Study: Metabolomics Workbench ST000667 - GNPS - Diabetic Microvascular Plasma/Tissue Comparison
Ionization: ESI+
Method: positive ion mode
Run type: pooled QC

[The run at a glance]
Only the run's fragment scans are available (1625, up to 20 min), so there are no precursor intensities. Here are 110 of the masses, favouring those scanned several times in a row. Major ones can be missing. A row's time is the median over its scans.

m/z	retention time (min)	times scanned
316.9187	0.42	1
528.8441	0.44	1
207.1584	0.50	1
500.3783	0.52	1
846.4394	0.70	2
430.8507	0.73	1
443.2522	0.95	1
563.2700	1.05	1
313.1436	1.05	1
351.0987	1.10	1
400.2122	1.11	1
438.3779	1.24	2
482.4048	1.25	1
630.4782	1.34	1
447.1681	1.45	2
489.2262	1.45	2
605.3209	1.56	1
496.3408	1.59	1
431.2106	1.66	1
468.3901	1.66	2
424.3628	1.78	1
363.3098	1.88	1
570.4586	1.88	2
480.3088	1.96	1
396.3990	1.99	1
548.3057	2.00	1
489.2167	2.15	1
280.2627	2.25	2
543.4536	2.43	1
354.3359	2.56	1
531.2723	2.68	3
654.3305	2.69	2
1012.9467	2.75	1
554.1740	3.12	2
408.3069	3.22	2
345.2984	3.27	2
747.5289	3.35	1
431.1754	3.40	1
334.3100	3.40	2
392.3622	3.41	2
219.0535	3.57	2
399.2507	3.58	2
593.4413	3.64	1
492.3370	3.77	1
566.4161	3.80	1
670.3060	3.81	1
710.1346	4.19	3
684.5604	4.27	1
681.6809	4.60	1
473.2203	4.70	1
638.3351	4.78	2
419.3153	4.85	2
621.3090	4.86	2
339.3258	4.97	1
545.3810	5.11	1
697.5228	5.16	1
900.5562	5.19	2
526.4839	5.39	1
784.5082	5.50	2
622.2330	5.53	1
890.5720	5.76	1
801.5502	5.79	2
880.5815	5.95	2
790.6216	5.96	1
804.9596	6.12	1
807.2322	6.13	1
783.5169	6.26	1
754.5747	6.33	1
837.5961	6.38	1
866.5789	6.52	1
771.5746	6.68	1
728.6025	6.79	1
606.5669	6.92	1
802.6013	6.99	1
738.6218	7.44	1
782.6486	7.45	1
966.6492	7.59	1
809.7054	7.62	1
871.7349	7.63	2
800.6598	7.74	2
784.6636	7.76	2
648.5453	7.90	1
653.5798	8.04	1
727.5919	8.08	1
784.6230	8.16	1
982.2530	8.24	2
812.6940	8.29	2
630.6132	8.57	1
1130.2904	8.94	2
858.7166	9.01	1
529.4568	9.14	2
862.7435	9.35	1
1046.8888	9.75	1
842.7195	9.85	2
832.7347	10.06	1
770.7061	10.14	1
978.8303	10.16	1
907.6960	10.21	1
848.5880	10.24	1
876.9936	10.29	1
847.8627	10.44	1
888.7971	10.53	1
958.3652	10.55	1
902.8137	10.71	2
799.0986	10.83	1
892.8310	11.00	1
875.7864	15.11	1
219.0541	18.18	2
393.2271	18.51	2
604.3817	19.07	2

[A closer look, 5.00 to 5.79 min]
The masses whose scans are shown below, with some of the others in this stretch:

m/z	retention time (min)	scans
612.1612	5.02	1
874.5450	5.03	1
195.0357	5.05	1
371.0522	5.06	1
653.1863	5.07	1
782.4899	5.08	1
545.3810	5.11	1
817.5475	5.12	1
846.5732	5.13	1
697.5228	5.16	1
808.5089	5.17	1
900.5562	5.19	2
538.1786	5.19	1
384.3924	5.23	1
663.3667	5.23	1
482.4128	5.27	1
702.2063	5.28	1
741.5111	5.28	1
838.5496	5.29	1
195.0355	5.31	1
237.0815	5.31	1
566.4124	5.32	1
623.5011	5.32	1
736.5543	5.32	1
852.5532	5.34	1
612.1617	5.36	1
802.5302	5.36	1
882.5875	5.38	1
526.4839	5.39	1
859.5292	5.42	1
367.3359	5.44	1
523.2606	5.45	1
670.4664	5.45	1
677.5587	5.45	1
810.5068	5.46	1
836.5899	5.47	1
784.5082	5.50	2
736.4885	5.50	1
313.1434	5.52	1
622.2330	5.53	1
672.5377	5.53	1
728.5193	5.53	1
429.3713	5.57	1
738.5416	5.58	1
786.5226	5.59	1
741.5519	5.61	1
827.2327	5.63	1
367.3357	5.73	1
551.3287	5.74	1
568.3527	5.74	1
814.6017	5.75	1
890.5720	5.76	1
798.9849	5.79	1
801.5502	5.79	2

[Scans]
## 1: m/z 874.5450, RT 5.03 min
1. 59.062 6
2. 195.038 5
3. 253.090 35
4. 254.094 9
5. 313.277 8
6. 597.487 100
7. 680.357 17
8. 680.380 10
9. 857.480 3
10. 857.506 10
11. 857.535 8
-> Composition C45H81NO13P+; not identified further. (p = 0.92). Class: Glycerophospholipids. This scan alone may not settle the call.
Annotated peaks: 680.380 C32H59NO12P+ | 680.357 C32H57O13P+• | 253.090 C19H11N+•

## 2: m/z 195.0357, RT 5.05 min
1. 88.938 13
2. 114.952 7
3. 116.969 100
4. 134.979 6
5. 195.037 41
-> Reads as inorganic or metal-containing ion. (p = 0.80)

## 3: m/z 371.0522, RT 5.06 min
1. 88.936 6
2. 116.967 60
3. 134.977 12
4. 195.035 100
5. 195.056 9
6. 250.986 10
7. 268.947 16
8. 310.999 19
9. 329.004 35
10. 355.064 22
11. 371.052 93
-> Reads as metal adduct ion. (p = 0.78)

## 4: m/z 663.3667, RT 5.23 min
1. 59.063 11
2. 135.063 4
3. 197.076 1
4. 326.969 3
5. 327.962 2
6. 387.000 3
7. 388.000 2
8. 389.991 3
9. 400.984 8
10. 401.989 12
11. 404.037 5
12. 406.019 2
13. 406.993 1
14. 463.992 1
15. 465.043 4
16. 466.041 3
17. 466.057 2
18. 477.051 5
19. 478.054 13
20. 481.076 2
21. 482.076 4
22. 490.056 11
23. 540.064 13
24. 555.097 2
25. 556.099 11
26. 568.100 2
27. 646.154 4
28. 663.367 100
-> Best ion formula, uncertain: C35H57N2O6P2+. This ion alone may not settle the call.

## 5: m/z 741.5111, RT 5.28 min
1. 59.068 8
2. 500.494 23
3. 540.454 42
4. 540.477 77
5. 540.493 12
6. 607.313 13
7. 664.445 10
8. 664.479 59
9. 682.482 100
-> Best ion formula, uncertain: C38H75N2NaO8P+. This ion alone may not settle the call. (p = 0.89)

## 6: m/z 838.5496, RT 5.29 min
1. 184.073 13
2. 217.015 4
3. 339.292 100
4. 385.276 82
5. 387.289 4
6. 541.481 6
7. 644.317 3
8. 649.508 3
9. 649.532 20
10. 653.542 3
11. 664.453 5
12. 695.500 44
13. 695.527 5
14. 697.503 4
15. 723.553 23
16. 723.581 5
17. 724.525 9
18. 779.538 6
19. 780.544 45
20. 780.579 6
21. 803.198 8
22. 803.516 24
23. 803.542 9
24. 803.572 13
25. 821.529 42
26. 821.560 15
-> Losses from the precursor: NH3 to 821.529, H2O + NH3 to 803.516. No confident formula. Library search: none.

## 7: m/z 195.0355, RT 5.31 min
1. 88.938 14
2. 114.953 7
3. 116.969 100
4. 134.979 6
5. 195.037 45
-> Reads as inorganic or metal-containing ion. (p = 0.80)

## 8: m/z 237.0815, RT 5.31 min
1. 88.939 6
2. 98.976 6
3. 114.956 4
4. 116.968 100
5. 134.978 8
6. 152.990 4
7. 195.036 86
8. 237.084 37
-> Reads as inorganic or metal-containing ion. (p = 0.93)

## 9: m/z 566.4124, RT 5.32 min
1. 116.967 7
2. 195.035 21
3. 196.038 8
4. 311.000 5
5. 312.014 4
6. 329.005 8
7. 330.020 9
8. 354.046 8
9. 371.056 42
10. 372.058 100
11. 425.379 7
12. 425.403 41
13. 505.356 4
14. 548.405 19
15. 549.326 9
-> Composition C29H61NO7P+; not identified further. Some main peaks are unassigned, so the spectrum may be mixed.

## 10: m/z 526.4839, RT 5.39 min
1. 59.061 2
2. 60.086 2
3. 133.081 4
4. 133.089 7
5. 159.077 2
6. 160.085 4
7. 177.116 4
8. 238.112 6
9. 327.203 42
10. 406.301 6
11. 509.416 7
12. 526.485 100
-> Best ion formula, uncertain: C32H64NO4+. This scan alone may not settle the call.

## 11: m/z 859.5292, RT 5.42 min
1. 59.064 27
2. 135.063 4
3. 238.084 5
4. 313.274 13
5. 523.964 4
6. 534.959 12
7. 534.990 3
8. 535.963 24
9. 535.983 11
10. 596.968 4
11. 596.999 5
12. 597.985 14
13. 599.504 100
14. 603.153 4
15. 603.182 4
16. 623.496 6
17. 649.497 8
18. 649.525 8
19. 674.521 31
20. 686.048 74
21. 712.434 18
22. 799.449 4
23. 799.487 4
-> Tentatively the lipid PI 36:4 (C45H79O13P, [M+H]+).

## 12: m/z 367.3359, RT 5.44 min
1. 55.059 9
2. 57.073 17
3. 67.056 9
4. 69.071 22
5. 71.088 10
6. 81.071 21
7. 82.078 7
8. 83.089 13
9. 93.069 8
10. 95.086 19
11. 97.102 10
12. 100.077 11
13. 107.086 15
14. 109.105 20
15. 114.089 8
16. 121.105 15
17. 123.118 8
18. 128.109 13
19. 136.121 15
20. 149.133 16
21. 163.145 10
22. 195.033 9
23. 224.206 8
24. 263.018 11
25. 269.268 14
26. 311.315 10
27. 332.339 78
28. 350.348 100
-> Small ions: 149.133 C11H17+, 123.118 C9H15+, 107.086 C8H11+, 100.077 C5H10NO+, 97.102 C7H13+, 95.086 C7H11+, 81.071 C6H9+, 69.071 C5H9+. No confident formula. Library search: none.

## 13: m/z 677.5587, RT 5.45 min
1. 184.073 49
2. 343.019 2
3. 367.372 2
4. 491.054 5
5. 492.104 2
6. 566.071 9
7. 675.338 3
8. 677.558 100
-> Level 3: SM 32:0;O2 | C37H77N2O6P | [M+H]+. Sum composition; the individual chains are not resolved.
Annotated peaks: 677.558 precursor | 184.073 C5H15NO4P+

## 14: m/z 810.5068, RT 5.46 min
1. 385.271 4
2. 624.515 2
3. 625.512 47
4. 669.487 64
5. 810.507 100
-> Fragments are those of a phosphatidylethanolamine. Mass fits PE 42:11, C47H72NO8P, as [M+H]+.
Annotated peaks: 810.507 precursor | 385.271 C18H42O6P+

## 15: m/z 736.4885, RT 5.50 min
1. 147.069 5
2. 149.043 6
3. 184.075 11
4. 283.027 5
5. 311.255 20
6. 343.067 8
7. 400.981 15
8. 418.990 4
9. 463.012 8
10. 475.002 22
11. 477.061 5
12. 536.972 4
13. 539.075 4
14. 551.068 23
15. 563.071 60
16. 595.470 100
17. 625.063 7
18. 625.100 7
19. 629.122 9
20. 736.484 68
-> The ion is best explained as C41H71NO8P+.

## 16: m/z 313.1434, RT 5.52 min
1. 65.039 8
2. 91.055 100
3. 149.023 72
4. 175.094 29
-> Benzyl butyl phthalate, CCCCOC(=O)c1ccccc1C(=O)OCc1ccccc1 or a close isomer (C19H20O4, [M+H]+). (p = 0.96). Class: Benzene and substituted derivatives.
Annotated peaks: 149.023 C8H5O3+ | 91.055 C7H7+ | 65.039 C5H5+
Candidates for C19H20O4 [M+H]+, with the chance of each: Benzyl butyl phthalate, CCCCOC(=O)c1ccccc1C(=O)OCc1ccccc1: 0.42 | none of these: 0.58

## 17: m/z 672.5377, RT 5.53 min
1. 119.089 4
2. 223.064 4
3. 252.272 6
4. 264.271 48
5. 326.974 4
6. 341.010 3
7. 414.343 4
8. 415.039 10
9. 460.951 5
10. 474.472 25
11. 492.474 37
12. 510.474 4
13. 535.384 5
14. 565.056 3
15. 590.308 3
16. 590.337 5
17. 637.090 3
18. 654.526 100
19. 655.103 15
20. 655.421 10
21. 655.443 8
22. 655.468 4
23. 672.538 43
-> Fragments are those of a hexosylceramide. Mass fits HexCer 18:1;O2/14:0, C38H73NO8, as [M+H]+.
Annotated peaks: 672.538 precursor | 492.474 C36H60+• | 264.271 C18H34N+

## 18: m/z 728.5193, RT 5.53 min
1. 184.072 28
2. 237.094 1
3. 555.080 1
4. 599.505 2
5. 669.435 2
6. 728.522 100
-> Level 3: PC 32:3 | C40H74NO8P | [M+H]+.
Annotated peaks: 728.522 precursor | 599.505 C39H67O4+

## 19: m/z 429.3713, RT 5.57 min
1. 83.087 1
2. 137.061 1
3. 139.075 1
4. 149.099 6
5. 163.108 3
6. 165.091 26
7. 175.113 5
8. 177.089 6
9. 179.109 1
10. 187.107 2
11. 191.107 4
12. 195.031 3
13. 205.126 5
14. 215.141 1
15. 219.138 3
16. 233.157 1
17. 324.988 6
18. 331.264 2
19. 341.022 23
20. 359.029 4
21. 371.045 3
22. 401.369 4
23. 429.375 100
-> Composition C29H49O2+; not identified further.

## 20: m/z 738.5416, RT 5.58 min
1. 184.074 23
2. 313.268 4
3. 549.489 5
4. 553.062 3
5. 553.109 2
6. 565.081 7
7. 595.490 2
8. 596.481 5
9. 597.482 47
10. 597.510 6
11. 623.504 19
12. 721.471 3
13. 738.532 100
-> Formula candidates: C42H77NO7P+, score 0.58. Top candidate: [M+H]+ of C42H76NO7P. Assuming C42H77NO7P+: fragment formulas: 596.481 C35H67NO4P+, 549.489 C35H65O4+, 184.074 C5H15NO4P+. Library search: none.

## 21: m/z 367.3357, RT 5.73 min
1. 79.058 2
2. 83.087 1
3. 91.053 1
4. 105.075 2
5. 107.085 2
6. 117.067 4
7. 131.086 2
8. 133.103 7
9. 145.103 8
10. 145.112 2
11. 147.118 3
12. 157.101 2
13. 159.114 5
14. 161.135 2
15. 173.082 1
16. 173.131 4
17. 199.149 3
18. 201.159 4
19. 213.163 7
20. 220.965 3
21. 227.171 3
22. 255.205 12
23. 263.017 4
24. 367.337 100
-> Best ion formula, uncertain: C27H43+.

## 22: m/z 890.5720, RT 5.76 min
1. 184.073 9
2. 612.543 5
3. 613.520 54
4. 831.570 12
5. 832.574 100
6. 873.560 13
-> Composition C46H85NO13P+; not identified further. (p = 0.98). Class: Glycerophospholipids.
Annotated peaks: 832.574 C44H83NO11P+ | 613.520 C40H69O4+ | 184.073 C5H15NO4P+

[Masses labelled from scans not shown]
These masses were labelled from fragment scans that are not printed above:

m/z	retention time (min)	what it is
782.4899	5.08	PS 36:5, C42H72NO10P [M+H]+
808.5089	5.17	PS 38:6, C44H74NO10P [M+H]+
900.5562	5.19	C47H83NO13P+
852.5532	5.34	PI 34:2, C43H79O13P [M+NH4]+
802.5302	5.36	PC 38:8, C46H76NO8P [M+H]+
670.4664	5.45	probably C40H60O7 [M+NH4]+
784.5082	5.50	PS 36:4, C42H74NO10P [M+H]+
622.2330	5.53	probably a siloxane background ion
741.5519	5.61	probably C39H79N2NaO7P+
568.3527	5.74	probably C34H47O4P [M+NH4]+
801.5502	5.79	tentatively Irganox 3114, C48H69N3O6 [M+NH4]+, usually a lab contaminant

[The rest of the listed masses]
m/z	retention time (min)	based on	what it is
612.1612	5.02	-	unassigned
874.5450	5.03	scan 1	probably C45H81NO13P+
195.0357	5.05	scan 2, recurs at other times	probably an inorganic or metal-containing ion (perhaps background, or a peak's tail)
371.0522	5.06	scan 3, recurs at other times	probably a metal adduct ion (perhaps background, or a peak's tail)
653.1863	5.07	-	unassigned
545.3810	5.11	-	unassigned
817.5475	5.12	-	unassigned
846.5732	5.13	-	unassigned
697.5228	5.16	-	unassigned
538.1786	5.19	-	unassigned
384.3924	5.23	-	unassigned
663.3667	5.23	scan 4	tentatively C35H57N2O6P2+
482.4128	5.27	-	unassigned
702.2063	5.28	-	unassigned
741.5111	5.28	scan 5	tentatively C38H75N2NaO8P+
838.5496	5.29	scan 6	unassigned
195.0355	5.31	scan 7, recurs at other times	probably an inorganic or metal-containing ion (perhaps background, or a peak's tail)
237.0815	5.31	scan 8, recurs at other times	probably an inorganic or metal-containing ion (perhaps background, or a peak's tail)
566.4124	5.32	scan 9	probably C29H61NO7P+ (the spectrum may be mixed)
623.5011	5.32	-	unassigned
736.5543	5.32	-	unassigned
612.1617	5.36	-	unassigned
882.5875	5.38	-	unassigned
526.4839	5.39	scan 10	tentatively C32H64NO4+
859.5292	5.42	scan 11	tentatively PI 36:4, C45H79O13P [M+H]+
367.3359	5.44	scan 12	unassigned
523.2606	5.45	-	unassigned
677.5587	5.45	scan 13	SM 32:0;O2, C37H77N2O6P [M+H]+
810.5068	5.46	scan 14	PE 42:11, C47H72NO8P [M+H]+
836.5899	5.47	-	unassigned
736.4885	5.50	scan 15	C41H71NO8P+
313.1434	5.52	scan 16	Benzyl butyl phthalate or an isomer, C19H20O4 [M+H]+, usually a lab contaminant
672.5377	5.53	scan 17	HexCer 18:1;O2/14:0, C38H73NO8 [M+H]+
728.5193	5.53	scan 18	PC 32:3, C40H74NO8P [M+H]+
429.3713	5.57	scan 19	probably C29H49O2+
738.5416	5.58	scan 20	unassigned
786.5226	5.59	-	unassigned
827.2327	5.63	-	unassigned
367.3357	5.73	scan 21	tentatively C27H43+
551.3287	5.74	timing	probably [M+H]+ of the molecule that gives 568.3527 (C34H47O4P)
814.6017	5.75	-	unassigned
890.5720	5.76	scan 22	C46H85NO13P+
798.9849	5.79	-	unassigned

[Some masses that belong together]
- At 5.74 min, 2 masses probably come from one molecule, C34H47O4P: 568.3527 [M+NH4]+ and 551.3287 [M+H]+.